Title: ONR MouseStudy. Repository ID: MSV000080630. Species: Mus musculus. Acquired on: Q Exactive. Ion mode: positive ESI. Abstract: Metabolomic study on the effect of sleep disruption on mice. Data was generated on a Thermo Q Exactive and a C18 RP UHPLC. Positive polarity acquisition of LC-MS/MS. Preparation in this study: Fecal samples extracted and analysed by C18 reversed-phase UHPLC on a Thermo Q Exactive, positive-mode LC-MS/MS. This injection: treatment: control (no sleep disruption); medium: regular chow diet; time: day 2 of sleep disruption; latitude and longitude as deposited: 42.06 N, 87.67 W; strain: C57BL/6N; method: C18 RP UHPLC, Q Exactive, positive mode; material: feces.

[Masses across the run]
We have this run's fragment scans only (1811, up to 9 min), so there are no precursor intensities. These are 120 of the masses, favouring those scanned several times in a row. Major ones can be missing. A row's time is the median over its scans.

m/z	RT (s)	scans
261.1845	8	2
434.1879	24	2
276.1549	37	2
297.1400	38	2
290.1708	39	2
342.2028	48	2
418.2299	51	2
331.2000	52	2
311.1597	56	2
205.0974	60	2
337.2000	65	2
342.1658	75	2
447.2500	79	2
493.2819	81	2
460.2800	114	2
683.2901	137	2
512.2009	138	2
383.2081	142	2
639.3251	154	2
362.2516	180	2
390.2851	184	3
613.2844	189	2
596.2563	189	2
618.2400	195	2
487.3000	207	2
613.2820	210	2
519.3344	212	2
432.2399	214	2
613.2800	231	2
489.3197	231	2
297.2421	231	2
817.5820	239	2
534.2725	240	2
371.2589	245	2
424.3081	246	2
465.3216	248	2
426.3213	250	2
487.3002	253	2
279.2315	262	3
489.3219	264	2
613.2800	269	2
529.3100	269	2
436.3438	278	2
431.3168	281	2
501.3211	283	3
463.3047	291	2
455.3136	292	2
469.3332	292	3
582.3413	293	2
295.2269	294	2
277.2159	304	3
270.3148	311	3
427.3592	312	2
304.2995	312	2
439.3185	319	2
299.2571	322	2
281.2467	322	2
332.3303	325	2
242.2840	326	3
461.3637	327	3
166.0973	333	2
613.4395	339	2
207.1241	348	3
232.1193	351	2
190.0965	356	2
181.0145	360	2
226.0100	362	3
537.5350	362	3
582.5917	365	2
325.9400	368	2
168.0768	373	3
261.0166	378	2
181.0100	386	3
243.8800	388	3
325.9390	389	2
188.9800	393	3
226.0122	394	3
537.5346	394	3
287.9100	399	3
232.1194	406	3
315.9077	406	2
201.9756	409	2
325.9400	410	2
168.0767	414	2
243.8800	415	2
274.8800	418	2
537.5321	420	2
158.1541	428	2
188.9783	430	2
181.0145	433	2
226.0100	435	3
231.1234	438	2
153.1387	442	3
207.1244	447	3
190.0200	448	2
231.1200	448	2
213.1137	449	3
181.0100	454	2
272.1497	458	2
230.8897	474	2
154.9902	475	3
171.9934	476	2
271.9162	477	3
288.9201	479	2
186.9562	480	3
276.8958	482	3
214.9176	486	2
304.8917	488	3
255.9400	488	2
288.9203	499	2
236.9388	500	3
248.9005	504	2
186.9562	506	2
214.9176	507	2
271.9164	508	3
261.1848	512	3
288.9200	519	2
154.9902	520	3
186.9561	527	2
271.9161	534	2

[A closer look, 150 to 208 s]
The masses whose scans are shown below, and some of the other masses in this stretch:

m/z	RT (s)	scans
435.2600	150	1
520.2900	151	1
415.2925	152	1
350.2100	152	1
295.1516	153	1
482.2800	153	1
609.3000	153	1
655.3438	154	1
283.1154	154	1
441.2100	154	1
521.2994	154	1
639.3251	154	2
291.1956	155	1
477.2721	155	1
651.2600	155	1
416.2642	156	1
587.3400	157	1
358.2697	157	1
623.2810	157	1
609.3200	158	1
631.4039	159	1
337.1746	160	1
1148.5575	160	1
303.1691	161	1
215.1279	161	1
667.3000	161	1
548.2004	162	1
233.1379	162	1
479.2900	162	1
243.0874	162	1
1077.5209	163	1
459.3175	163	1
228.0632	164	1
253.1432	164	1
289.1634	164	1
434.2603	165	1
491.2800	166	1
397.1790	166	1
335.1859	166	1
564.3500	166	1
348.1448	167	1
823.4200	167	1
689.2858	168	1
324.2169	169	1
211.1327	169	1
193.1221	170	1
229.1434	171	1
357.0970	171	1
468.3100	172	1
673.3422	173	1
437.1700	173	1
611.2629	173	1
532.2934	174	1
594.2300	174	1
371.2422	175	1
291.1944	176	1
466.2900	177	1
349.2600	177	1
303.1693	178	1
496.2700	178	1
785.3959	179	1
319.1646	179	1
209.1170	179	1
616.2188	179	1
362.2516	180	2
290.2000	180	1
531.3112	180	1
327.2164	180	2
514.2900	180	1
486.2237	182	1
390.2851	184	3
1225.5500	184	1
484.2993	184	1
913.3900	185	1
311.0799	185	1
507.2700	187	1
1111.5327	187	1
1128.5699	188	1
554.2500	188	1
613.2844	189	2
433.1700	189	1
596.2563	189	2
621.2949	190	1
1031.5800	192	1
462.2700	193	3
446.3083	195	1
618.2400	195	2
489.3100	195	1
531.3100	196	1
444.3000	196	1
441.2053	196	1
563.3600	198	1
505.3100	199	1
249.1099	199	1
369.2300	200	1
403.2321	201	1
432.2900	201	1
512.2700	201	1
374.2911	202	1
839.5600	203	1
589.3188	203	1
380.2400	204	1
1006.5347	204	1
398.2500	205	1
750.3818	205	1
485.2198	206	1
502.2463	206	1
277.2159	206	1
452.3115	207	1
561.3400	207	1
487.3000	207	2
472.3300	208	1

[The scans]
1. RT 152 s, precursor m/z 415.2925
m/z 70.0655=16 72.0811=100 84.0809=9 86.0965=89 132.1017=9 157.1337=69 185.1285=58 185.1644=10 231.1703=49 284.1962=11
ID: C20H39N4O5+; most likely C20H38N4O5 as [M+H]+. No structure assigned. Class: Polypeptides. A better scan would help confirm this.
Annotated peaks:
- 284.1962 C14H26N3O3+
- 231.1703 C11H23N2O3+
- 185.1644 C10H21N2O+
- 185.1285 C9H17N2O2+
- 157.1337 C8H17N2O+
- 132.1017 C6H14NO2+
- 86.0965 C5H12N+
- 84.0809 C5H10N+
- 72.0811 C4H10N+
- 70.0655 C4H8N+

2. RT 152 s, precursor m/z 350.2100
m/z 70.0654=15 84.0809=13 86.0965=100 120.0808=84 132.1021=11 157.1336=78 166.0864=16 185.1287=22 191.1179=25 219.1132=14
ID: C18H28N3O4+; most likely C18H27N3O4 as [M+H]+. No structure assigned. Class: Polypeptides.
Candidates for C18H27N3O4 [M+H]+, with the chance of each:
- Ala-Ile-Phe, CCC(C)C(NC(=O)C(C)N)C(=O)NC(Cc1ccccc1)C(=O)O 0.08
- Leu-Ala-Phe, CC(C)CC(N)C(=O)NC(C)C(=O)NC(Cc1ccccc1)C(=O)O 0.05
- not listed 0.87
Annotated peaks:
- 219.1132 C12H15N2O2+
- 191.1179 C11H15N2O+
- 185.1287 C9H17N2O2+
- 166.0864 C9H12NO2+
- 157.1336 C8H17N2O+
- 132.1021 C6H14NO2+
- 120.0808 C8H10N+
- 86.0965 C5H12N+
- 84.0809 C5H10N+
- 70.0654 C4H8N+

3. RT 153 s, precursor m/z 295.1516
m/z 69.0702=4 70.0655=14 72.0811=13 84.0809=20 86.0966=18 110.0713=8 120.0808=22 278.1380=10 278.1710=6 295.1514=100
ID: By mass alone: 120.0808 C8H10N+, 86.0966 C5H12N+, 84.0809 C5H10N+, 72.0811 C4H10N+, 70.0655 C4H8N+, 69.0702 C5H9+. Commonly read as 120.0808 (phenylalanine immonium), 86.0966 (leucine or isoleucine immonium), 84.0809 (lysine or pipecolate immonium), though other structures fit. No confident formula. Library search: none.

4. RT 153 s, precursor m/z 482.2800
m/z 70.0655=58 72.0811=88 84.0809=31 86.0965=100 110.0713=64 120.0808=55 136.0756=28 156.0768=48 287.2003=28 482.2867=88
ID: By mass alone: 120.0808 C8H10N+, 86.0965 C5H12N+, 84.0809 C5H10N+, 72.0811 C4H10N+, 70.0655 C4H8N+. Commonly read as 120.0808 (phenylalanine immonium), 86.0965 (leucine or isoleucine immonium), 84.0809 (lysine or pipecolate immonium), though other structures fit. Candidate ion formulas, none certain: C31H36N3O2+, score 0.10. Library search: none.

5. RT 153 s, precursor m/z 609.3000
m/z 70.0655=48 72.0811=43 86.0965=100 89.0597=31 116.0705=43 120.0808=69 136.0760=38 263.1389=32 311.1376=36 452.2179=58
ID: By mass alone: 120.0808 C8H10N+, 116.0705 C5H10NO2+, 89.0597 C4H9O2+, 86.0965 C5H12N+, 72.0811 C4H10N+, 70.0655 C4H8N+. Commonly read as 120.0808 (phenylalanine immonium), 89.0597 (polyethylene glycol unit), 86.0965 (leucine or isoleucine immonium), though other structures fit. No confident formula. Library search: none.

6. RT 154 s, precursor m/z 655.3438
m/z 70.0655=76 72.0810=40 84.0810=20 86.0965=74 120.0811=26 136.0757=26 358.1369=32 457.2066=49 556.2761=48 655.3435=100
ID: Tentative composition C31H48N6NaO8+.
Annotated peaks:
- 655.3435 C31H48N6NaO8+ (precursor)
- 136.0757 C8H10NO+
- 120.0811 C8H10N+
- 86.0965 C5H12N+
- 84.0810 C5H10N+
- 72.0810 C4H10N+
- 70.0655 C4H8N+

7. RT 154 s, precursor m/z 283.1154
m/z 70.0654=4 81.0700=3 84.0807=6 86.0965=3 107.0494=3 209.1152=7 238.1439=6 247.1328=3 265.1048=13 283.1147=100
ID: Losses from the precursor: H2O to 265.1048, C2H2O3 to 209.1152. By mass alone: 86.0965 C5H12N+, 84.0807 C5H10N+, 81.0700 C6H9+, 70.0654 C4H8N+. Commonly read as 86.0965 (leucine or isoleucine immonium), 84.0807 (lysine or pipecolate immonium), 70.0654 (proline immonium), though other structures fit. No confident formula. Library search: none.

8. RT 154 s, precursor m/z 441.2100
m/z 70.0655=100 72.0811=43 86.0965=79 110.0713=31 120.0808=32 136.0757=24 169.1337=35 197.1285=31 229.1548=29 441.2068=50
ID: By mass alone: 120.0808 C8H10N+, 86.0965 C5H12N+, 72.0811 C4H10N+, 70.0655 C4H8N+. Commonly read as 120.0808 (phenylalanine immonium), 86.0965 (leucine or isoleucine immonium), 70.0655 (proline immonium), though other structures fit. No confident formula. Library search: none.

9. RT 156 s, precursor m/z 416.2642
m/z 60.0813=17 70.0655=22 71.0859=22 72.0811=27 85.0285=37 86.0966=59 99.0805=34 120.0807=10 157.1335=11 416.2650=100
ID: C21H38NO7+; most likely C21H37NO7 as [M+H]+. No structure assigned. Class: Fatty Acyls.
Annotated peaks:
- 416.2650 C21H38NO7+ (precursor)
- 120.0807 C8H10N+
- 99.0805 C6H11O+
- 86.0966 C5H12N+
- 85.0285 C4H5O2+
- 72.0811 C4H10N+
- 71.0859 C5H11+
- 70.0655 C4H8N+
- 60.0813 C3H10N+

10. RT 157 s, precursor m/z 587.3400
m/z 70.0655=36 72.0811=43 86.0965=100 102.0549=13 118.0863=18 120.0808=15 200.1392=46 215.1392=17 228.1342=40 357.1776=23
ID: C26H47N6O9+; most likely C26H46N6O9 as [M+H]+. No structure assigned.
Annotated peaks:
- 357.1776 C15H25N4O6+
- 228.1342 C10H18N3O3+
- 215.1392 C10H19N2O3+
- 200.1392 C9H18N3O2+
- 120.0808 C8H10N+
- 118.0863 C5H12NO2+
- 102.0549 C4H8NO2+
- 86.0965 C5H12N+
- 72.0811 C4H10N+
- 70.0655 C4H8N+

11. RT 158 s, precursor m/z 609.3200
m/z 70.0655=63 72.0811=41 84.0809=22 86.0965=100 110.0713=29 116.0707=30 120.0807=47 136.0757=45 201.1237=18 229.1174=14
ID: Elutes with scan 10, and together they fit one molecule, C26H46N6O9, as [M+H]+ there and [M+Na]+ here. The ion is then C26H46N6NaO9+.
Annotated peaks:
- 136.0757 C8H10NO+
- 120.0807 C8H10N+
- 116.0707 C5H10NO2+
- 110.0713 C5H8N3+
- 86.0965 C5H12N+
- 84.0809 C5H10N+
- 72.0811 C4H10N+
- 70.0655 C4H8N+

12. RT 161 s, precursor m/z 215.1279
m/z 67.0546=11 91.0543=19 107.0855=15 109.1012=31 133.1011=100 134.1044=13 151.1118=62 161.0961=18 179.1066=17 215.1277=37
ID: Ion formula C11H19O4+; adduct and structure open.
Annotated peaks:
- 215.1277 C11H19O4+ (precursor)
- 179.1066 C11H15O2+ (2 H2O lost)
- 161.0961 C11H13O+ (3 H2O lost)
- 151.1118 C10H15O+ (CH2O2 + H2O lost)
- 133.1011 C10H13+
- 109.1012 C8H13+
- 107.0855 C8H11+
- 91.0543 C7H7+
- 67.0546 C5H7+

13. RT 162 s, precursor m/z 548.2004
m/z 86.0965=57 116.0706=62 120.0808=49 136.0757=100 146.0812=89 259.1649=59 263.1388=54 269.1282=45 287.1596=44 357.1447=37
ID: C29H30N3O8+; most likely C29H29N3O8 as [M+H]+. No structure assigned. Class: Carboxylic acids and derivatives.
Candidates for C29H29N3O8 [M+H]+, with the chance of each:
- CC(=O)NC1Cc2cccc(c2)Oc2cc(ccc2O)CC(C(=O)O)NC(=O)C(Cc2ccc(O)cc2)NC1=O 0.36
- CC(=O)NC1Cc2ccc(cc2)Oc2cc(ccc2O)CC(C(=O)O)N=C(O)C(Cc2ccc(O)cc2)N=C1O 0.20
- not listed 0.44
Annotated peaks:
- 357.1447 C19H21N2O5+
- 269.1282 C16H17N2O2+
- 263.1388 C14H19N2O3+
- 146.0812 C6H12NO3+
- 136.0757 C8H10NO+
- 120.0808 C8H10N+
- 116.0706 C5H10NO2+
- 86.0965 C5H12N+

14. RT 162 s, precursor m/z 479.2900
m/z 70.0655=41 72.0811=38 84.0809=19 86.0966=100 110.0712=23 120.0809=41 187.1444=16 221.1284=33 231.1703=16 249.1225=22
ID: By mass alone: 120.0809 C8H10N+, 86.0966 C5H12N+, 84.0809 C5H10N+, 72.0811 C4H10N+, 70.0655 C4H8N+. Commonly read as 120.0809 (phenylalanine immonium), 86.0966 (leucine or isoleucine immonium), 84.0809 (lysine or pipecolate immonium), though other structures fit. No confident formula. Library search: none.

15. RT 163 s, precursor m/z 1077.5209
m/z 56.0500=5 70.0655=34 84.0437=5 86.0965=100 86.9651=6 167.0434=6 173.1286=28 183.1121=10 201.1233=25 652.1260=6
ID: By mass alone: 86.0965 C5H12N+, 70.0655 C4H8N+, 56.0500 C3H6N+. Commonly read as 86.0965 (leucine or isoleucine immonium), 70.0655 (proline immonium), though other structures fit. No confident formula. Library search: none.

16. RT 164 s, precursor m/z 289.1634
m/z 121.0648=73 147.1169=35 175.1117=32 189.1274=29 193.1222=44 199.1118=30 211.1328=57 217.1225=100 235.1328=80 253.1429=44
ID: C14H25O6+; most likely C14H24O6 as [M+H]+. No structure assigned.
Candidates for C14H24O6 [M+H]+, with the chance of each:
- 3,10-dihydroxy-4,9-dimethyldodec-6-enedioic acid, CC(CC=CCC(C)C(O)CC(=O)O)C(O)CC(=O)O 0.30
- not listed 0.70
Annotated peaks:
- 253.1429 C14H21O4+ (2 H2O lost)
- 235.1328 C14H19O3+ (3 H2O lost)
- 217.1225 C14H17O2+
- 211.1328 C12H19O3+ (C2H6O3 lost)
- 199.1118 C14H15O+
- 193.1222 C12H17O2+
- 189.1274 C13H17O+
- 175.1117 C12H15O+
- 147.1169 C11H15+
- 121.0648 C8H9O+

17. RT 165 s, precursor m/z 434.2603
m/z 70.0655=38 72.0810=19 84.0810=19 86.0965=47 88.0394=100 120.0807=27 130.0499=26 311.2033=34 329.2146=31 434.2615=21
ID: By mass alone: 130.0499 C5H8NO3+, 120.0807 C8H10N+, 88.0394 C3H6NO2+, 86.0965 C5H12N+, 84.0810 C5H10N+, 72.0810 C4H10N+, 70.0655 C4H8N+. Commonly read as 120.0807 (phenylalanine immonium), 86.0965 (leucine or isoleucine immonium), 84.0810 (lysine or pipecolate immonium), though other structures fit. No confident formula. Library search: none.

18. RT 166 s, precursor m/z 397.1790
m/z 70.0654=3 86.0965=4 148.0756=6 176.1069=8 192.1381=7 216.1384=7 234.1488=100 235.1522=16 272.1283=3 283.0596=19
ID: Tentative composition C19H29N2O5S+. Class: Carboxylic acids and derivatives.
Annotated peaks:
- 234.1488 C14H20NO2+
- 216.1384 C14H18NO+
- 192.1381 C12H18NO+
- 176.1069 C11H14NO+
- 148.0756 C9H10NO+
- 86.0965 C5H12N+

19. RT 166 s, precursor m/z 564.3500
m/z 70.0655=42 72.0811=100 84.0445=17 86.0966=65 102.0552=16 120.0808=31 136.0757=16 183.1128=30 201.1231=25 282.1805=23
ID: By mass alone: 120.0808 C8H10N+, 102.0552 C4H8NO2+, 86.0966 C5H12N+, 84.0445 C4H6NO+, 72.0811 C4H10N+, 70.0655 C4H8N+. Commonly read as 120.0808 (phenylalanine immonium), 86.0966 (leucine or isoleucine immonium), 84.0445 (glutamate or glutamine fragment), though other structures fit. No confident formula. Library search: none.

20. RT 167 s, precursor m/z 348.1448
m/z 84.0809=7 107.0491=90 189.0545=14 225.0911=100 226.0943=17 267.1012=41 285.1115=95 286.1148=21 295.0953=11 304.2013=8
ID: C18H22NO6+; most likely C18H18O6 as [M+NH4]+. No structure assigned.
Annotated peaks:
- 295.0953 C18H15O4+ (2 H2O + NH3 lost)
- 285.1115 C17H17O4+ (CH5NO2 lost)
- 267.1012 C17H15O3+
- 225.0911 C15H13O2+
- 189.0545 C11H9O3+
- 107.0491 C7H7O+

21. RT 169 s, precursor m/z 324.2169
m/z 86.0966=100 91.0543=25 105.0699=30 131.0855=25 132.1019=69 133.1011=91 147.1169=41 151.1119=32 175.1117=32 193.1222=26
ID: Tentative: JA-L-Ile (C18H29NO4, [M+H]+), C1(=O)CCC(CC(=O)NC(C(=O)O)C(C)CC)C1CC=CCC, or a close isomer. (Organic acids and derivatives > Carboxylic acids and derivatives).
Annotated peaks:
- 193.1222 C12H17O2+
- 175.1117 C12H15O+
- 151.1119 C10H15O+
- 147.1169 C11H15+
- 133.1011 C10H13+
- 132.1019 C6H14NO2+
- 131.0855 C10H11+
- 105.0699 C8H9+
- 91.0543 C7H7+
- 86.0966 C5H12N+

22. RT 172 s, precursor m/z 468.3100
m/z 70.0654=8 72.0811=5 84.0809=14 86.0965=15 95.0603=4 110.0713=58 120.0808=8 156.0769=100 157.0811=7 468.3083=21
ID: Tentative composition C24H42N3O6+. A better scan would help confirm this.
Annotated peaks:
- 468.3083 C24H42N3O6+ (precursor)
- 156.0769 C6H10N3O2+
- 120.0808 C8H10N+
- 110.0713 C5H8N3+
- 86.0965 C5H12N+
- 84.0809 C5H10N+
- 72.0811 C4H10N+
- 70.0654 C4H8N+

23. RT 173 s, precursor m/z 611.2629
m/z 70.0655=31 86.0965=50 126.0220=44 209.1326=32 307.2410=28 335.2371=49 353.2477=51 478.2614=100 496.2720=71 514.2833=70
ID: C26H47N2O10S2+; most likely C26H43NO10S2 as [M+NH4]+. No structure assigned.
Candidates for C26H43NO10S2 [M+NH4]+, with the chance of each:
- CC(CCC(=O)NCCS(=O)(=O)O)C1CCC2C3C(=O)CC4CC(OS(=O)(=O)O)CCC4(C)C3CC(O)C12C (in silico) 0.11
- CC(CCC(=O)NCCS(=O)(=O)O)C1CCC2C3C(O)CC4CC(=O)CCC4(C)C3CC(OS(=O)(=O)O)C12C (in silico) 0.03
- not listed 0.86
Annotated peaks:
- 514.2833 C26H44NO7S+ (H3NO3S lost)
- 126.0220 C2H8NO3S+
- 86.0965 C5H12N+
- 70.0655 C4H8N+

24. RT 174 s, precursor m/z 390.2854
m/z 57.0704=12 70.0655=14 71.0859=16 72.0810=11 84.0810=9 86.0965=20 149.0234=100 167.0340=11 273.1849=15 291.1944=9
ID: Tentative composition C20H40NO6+. A better scan would help confirm this.
Annotated peaks:
- 291.1944 C18H27O3+
- 273.1849 C18H25O2+
- 167.0340 C8H7O4+
- 149.0234 C8H5O3+
- 86.0965 C5H12N+
- 84.0810 C5H10N+
- 72.0810 C4H10N+
- 71.0859 C5H11+
- 70.0655 C4H8N+
- 57.0704 C4H9+

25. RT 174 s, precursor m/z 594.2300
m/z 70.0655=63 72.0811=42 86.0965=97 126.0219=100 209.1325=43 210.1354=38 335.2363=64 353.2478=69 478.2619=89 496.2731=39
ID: Tentative composition C26H42NO10S2+. The selected precursor is its M+2 isotope peak.

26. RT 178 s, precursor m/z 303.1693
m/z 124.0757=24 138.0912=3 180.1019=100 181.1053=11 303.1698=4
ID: Tentative composition C17H23N2O3+.
Annotated peaks:
- 303.1698 C17H23N2O3+ (precursor)
- 180.1019 C10H14NO2+
- 124.0757 C7H10NO+

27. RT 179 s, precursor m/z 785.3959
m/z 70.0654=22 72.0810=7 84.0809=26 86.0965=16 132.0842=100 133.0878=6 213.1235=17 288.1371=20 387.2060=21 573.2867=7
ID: C38H57N8O8S+; most likely C38H56N8O8S as [M+H]+. No structure assigned.
Candidates for C38H56N8O8S [M+H]+, with the chance of each:
- CSCCC(C(=O)NC(CCC(N)=O)C(=O)NC(C(=O)NC(Cc1c[nH]c2ccccc12)C(=O)N1CCCC1C(=O)N1CCCC1C(=O)O)C(C)C)N(C)C (in silico) 0.10
- not listed 0.90
Annotated peaks:
- 132.0842 C6H14NS+
- 86.0965 C5H12N+
- 84.0809 C5H10N+
- 72.0810 C4H10N+
- 70.0654 C4H8N+

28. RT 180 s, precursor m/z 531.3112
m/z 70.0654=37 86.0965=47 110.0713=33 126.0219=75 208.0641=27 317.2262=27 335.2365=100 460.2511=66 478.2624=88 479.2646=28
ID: Tentatively 7-oxo-taurodeoxycholate, CC(CCC(=O)NCCS(=O)(=O)O)C1CCC2C3C(=O)CC4CC(O)CCC4(C)C3CC(O)C12C or a related isomer (C26H43NO7S, [M+NH4]+). Class: Steroids and steroid derivatives.
Candidates for C26H43NO7S [M+NH4]+, with the chance of each:
- 7-oxo-taurodeoxycholate, CC(CCC(=O)NCCS(=O)(=O)O)C1CCC2C3C(=O)CC4CC(O)CCC4(C)C3CC(O)C12C 0.39
- not listed 0.61
Annotated peaks:
- 478.2624 C26H40NO5S+ (2 H2O + NH3 lost)
- 460.2511 C26H38NO4S+
- 208.0641 C7H14NO4S+
- 126.0219 C2H8NO3S+
- 86.0965 C5H12N+
- 70.0654 C4H8N+

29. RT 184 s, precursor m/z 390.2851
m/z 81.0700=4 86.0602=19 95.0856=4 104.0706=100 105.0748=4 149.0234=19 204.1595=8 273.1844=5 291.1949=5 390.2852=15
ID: Tentative composition C20H40NO6+. A better scan would help confirm this.
Annotated peaks:
- 390.2852 C20H40NO6+ (precursor)
- 291.1949 C18H27O3+
- 273.1844 C18H25O2+
- 204.1595 C10H22NO3+
- 149.0234 C8H5O3+
- 104.0706 C4H10NO2+
- 95.0856 C7H11+
- 86.0602 C4H8NO+
- 81.0700 C6H9+

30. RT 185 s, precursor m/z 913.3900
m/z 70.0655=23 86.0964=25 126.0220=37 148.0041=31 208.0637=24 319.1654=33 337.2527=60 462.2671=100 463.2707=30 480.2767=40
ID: By mass alone: 86.0964 C5H12N+, 70.0655 C4H8N+. Commonly read as 86.0964 (leucine or isoleucine immonium), 70.0655 (proline immonium), though other structures fit. No confident formula. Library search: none.

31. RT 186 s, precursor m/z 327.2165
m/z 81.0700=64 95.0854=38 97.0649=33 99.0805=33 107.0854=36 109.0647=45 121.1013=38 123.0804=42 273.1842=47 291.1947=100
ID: C18H31O5+; most likely C18H30O5 as [M+H]+. No structure assigned.
Annotated peaks:
- 291.1947 C18H27O3+ (2 H2O lost)
- 273.1842 C18H25O2+ (3 H2O lost)
- 123.0804 C8H11O+
- 109.0647 C7H9O+
- 107.0854 C8H11+
- 99.0805 C6H11O+
- 97.0649 C6H9O+
- 95.0854 C7H11+
- 81.0700 C6H9+

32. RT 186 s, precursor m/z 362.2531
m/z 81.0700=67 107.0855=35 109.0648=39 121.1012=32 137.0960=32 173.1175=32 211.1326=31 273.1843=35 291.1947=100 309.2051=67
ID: C18H36NO6+; most likely C18H32O6 as [M+NH4]+. No structure assigned.
Candidates for C18H32O6 [M+NH4]+, with the chance of each:
- delta14-10-PhytoF, CCC(O)C=CC1OC(C(O)CCCCCCCC(=O)O)CC1O 0.13
- delta14-9-PhytoF, CCC(O)C=CC(O)C1CC(O)C(CCCCCCCC(=O)O)O1 0.09
- delta10-13-PhytoF, CCC1OC(C(O)C=CC(O)CCCCCCCC(=O)O)CC1O 0.04
- FA 18:2+4O, CCC(O)C1CC(O)C(C=CC(O)CCCCCCCC(=O)O)O1 0.04
- not listed 0.70
Annotated peaks:
- 309.2051 C18H29O4+ (2 H2O + NH3 lost)
- 291.1947 C18H27O3+
- 273.1843 C18H25O2+
- 173.1175 C9H17O3+
- 137.0960 C9H13O+
- 109.0648 C7H9O+
- 107.0855 C8H11+
- 81.0700 C6H9+

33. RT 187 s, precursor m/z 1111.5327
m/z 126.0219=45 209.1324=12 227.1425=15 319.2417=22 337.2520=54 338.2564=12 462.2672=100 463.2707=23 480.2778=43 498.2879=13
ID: No confident formula. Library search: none.

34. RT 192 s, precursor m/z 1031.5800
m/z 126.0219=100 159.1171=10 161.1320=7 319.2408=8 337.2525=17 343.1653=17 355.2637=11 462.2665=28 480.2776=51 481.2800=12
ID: By mass alone: 161.1320 C12H17+, 159.1171 C12H15+. No confident formula. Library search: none.

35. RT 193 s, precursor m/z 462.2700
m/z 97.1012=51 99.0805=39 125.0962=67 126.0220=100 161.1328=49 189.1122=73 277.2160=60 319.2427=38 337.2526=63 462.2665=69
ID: Tentative composition C26H40NO4S+. The call may need more than this one scan.
Annotated peaks:
- 462.2665 C26H40NO4S+ (precursor)
- 337.2526 C24H33O+
- 319.2427 C24H31+
- 277.2160 C18H29O2+
- 189.1122 C9H17O4+
- 161.1328 C12H17+
- 126.0220 C2H8NO3S+
- 125.0962 C8H13O+
- 99.0805 C6H11O+
- 97.1012 C7H13+

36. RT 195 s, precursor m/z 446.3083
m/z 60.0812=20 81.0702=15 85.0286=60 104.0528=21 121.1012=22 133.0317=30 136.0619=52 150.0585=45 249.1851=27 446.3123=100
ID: C23H44NO7+; most likely C23H43NO7 as [M+H]+. No structure assigned. A better scan would help confirm this.
Annotated peaks:
- 446.3123 C23H44NO7+ (precursor)
- 85.0286 C4H5O2+
- 81.0702 C6H9+
- 60.0812 C3H10N+

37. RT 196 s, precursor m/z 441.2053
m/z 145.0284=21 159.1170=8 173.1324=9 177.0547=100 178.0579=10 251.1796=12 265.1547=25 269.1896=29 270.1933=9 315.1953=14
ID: Tentatively Diferuloyl putrescine, COc1cc(C=CC(=O)NCCCCNC(=O)C=Cc2ccc(O)c(OC)c2)ccc1O or a related isomer (C24H28N2O6, [M+H]+). A better scan would help confirm this.
Candidates for C24H28N2O6 [M+H]+, with the chance of each:
- Diferuloyl putrescine, COc1cc(C=CC(=O)NCCCCNC(=O)C=Cc2ccc(O)c(OC)c2)ccc1O 0.27
- COc1ccc(C=CC(=O)NCCCCNC(=O)C=Cc2ccc(OC)c(O)c2)cc1O 0.04
- COc1cc(C=CC(=O)N(CCCCN)C(=O)C=Cc2ccc(O)c(OC)c2)ccc1O 0.03
- not listed 0.66
Annotated peaks:
- 315.1953 C20H27O3+
- 269.1896 C19H25O+
- 265.1547 C14H21N2O3+
- 251.1796 C19H23+
- 177.0547 C10H9O3+
- 173.1324 C13H17+
- 159.1170 C12H15+
- 145.0284 C9H5O2+

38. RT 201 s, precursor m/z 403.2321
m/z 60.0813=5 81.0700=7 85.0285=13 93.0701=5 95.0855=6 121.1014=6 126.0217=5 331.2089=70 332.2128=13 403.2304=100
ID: Tentative composition C18H36NaO8+.
Candidates for C18H36O8 [M+Na]+, with the chance of each:
- CCC(C)COCCOCCOCCOCCOCCOCCC(=O)O 0.19
- CCCCCOCCOCCOCCOCCOCCOCCC(=O)O 0.06
- not listed 0.75
Annotated peaks:
- 403.2304 C18H36NaO8+ (precursor)
- 331.2089 C15H32NaO6+ (C3H4O2 lost)
- 95.0855 C7H11+
- 93.0701 C7H9+
- 85.0285 C4H5O2+
- 81.0700 C6H9+

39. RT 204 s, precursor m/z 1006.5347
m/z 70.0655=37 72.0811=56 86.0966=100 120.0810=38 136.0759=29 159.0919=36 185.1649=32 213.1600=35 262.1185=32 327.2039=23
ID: By mass alone: 120.0810 C8H10N+, 86.0966 C5H12N+, 72.0811 C4H10N+, 70.0655 C4H8N+. Commonly read as 120.0810 (phenylalanine immonium), 86.0966 (leucine or isoleucine immonium), 70.0655 (proline immonium), though other structures fit. No confident formula. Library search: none.

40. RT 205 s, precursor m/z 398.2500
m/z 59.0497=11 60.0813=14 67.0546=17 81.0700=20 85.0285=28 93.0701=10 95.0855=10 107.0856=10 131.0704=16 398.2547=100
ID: Probably CAR 14:3;O2, C21H35NO6, as [M+H]+.
Annotated peaks:
- 398.2547 C21H36NO6+ (precursor)
- 131.0704 C6H11O3+
- 107.0856 C8H11+
- 95.0855 C7H11+
- 93.0701 C7H9+
- 85.0285 C4H5O2+
- 81.0700 C6H9+
- 67.0546 C5H7+
- 60.0813 C3H10N+
- 59.0497 C3H7O+

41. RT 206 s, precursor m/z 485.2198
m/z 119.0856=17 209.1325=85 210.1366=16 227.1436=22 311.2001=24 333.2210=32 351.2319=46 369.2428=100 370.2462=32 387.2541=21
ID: C24H37O8S+; most likely C24H36O8S as [M+H]+. No structure assigned. Class: Steroids and steroid derivatives.
Annotated peaks:
- 387.2541 C24H35O4+ (H2O4S lost)
- 311.2001 C21H27O2+
- 227.1436 C16H19O+
- 209.1325 C16H17+
- 119.0856 C9H11+

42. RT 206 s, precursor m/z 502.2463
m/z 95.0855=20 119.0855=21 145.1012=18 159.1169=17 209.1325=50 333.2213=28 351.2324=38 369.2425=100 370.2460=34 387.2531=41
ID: Comes out with scan 41, and the two masses fit one molecule, C24H36O8S, as [M+H]+ there and [M+NH4]+ here. The ion is then C24H40NO8S+.
Annotated peaks:
- 209.1325 C16H17+
- 159.1169 C12H15+
- 145.1012 C11H13+
- 119.0855 C9H11+
- 95.0855 C7H11+

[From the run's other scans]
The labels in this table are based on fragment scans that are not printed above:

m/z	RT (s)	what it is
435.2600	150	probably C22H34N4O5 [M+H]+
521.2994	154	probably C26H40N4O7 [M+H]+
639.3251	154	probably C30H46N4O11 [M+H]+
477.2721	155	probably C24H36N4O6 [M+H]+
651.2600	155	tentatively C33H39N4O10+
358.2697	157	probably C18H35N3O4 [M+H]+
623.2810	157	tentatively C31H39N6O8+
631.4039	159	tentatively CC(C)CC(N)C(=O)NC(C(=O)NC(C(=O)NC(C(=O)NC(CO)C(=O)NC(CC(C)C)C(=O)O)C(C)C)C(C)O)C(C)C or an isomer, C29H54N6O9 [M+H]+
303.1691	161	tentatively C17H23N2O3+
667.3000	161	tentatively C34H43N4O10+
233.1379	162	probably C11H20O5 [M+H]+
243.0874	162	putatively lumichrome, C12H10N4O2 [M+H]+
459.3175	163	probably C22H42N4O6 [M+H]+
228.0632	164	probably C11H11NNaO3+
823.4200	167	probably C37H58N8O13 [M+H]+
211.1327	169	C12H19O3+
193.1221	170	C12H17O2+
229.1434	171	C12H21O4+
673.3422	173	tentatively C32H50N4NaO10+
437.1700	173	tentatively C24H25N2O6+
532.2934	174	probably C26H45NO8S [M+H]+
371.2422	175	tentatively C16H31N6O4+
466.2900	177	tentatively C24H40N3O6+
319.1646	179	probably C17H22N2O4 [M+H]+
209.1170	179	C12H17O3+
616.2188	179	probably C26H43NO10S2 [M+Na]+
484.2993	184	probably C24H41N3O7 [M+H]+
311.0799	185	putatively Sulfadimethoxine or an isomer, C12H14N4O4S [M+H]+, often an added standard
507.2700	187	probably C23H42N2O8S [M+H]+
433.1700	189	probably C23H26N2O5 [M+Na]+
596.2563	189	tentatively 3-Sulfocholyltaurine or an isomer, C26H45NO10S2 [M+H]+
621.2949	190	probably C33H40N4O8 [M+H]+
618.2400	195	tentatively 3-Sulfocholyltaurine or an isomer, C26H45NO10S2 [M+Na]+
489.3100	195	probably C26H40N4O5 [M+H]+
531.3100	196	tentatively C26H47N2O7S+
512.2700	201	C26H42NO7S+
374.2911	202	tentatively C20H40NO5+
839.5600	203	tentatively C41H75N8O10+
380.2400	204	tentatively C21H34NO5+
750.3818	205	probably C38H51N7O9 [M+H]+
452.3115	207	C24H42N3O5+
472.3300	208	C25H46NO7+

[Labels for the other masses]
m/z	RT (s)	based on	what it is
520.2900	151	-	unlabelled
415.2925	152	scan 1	probably C20H38N4O5 [M+H]+
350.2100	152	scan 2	probably C18H27N3O4 [M+H]+
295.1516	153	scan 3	unlabelled
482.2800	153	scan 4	unlabelled
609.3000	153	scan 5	unlabelled
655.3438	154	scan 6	tentatively C31H48N6NaO8+
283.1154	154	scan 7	unlabelled
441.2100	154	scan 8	unlabelled
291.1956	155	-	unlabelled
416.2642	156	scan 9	probably C21H37NO7 [M+H]+
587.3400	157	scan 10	probably C26H46N6O9 [M+H]+
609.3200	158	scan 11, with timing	probably [M+Na]+ of the molecule that gives 587.3400 (C26H46N6O9)
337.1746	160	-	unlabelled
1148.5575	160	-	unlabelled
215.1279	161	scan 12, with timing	probably [M+H-H2O]+ of the molecule that gives 233.1379 (C11H20O5)
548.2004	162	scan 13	probably C29H29N3O8 [M+H]+
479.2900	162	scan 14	unlabelled
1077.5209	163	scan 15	unlabelled
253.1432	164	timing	probably [M+H-2H2O]+ of the molecule that gives 289.1634 (C14H24O6)
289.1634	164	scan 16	probably C14H24O6 [M+H]+
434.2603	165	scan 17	unlabelled
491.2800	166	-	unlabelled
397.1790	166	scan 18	tentatively C19H29N2O5S+
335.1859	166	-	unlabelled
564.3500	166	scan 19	unlabelled
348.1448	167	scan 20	probably C18H18O6 [M+NH4]+
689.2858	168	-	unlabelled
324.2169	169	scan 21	tentatively JA-L-Ile or an isomer, C18H29NO4 [M+H]+
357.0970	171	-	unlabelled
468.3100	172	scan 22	tentatively C24H42N3O6+
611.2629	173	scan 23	probably C26H43NO10S2 [M+NH4]+
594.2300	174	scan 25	perhaps an isotope peak of C26H42NO10S2+
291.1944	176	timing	probably [M+H-2H2O]+ of the molecule that gives 327.2164 (C18H30O5)
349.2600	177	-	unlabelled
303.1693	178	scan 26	tentatively C17H23N2O3+
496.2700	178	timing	probably [M+H-2H2O]+ of the molecule that gives 532.2934 (C26H45NO8S)
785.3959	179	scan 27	probably C38H56N8O8S [M+H]+
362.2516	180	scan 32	probably C18H32O6 [M+NH4]+
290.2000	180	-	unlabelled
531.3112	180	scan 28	tentatively 7-oxo-taurodeoxycholate or an isomer, C26H43NO7S [M+NH4]+
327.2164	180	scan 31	probably C18H30O5 [M+H]+
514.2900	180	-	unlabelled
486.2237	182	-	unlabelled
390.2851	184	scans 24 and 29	tentatively C20H40NO6+
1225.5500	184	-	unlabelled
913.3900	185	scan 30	unlabelled
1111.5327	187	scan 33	unlabelled
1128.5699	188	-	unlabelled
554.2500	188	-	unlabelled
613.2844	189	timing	probably [M+NH4]+ of the molecule that gives 596.2563 (tentatively 3-Sulfocholyltaurine or an isomer)
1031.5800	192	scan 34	unlabelled
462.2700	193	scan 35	tentatively C26H40NO4S+
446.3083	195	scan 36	probably C23H43NO7 [M+H]+
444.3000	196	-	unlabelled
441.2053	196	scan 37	tentatively Diferuloyl putrescine or an isomer, C24H28N2O6 [M+H]+
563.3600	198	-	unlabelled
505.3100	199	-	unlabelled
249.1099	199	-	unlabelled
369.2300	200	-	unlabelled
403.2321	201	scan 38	tentatively C18H36NaO8+
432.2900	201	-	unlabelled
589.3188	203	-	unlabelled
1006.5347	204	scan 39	unlabelled
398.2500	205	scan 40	likely CAR 14:3;O2, C21H35NO6 [M+H]+
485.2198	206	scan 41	probably C24H36O8S [M+H]+
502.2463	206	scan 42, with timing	probably [M+NH4]+ of the molecule that gives 485.2198 (C24H36O8S)
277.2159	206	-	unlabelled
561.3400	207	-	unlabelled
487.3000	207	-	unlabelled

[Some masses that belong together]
- At 157 s, 2 masses probably come from one molecule, C26H46N6O9: 587.3400 [M+H]+ and 609.3200 [M+Na]+.
- At 162 s, 2 masses probably come from one molecule, C11H20O5: 233.1379 [M+H]+ and 215.1279 [M+H-H2O]+.
- At 164 s, 2 masses probably come from one molecule, C14H24O6: 289.1634 [M+H]+ and 253.1432 [M+H-2H2O]+.
- At 174 s, 2 masses probably come from one molecule, C26H45NO8S: 532.2934 [M+H]+ and 496.2700 [M+H-2H2O]+.
- At 180 s, 2 masses probably come from one molecule, C18H30O5: 327.2164 [M+H]+ and 291.1944 [M+H-2H2O]+.
- At 189 s, 2 masses probably come from one molecule, tentatively 3-Sulfocholyltaurine or an isomer (C26H45NO10S2): 596.2563 [M+H]+ and 613.2844 [M+NH4]+.
- At 206 s, 2 masses probably come from one molecule, C24H36O8S: 485.2198 [M+H]+ and 502.2463 [M+NH4]+.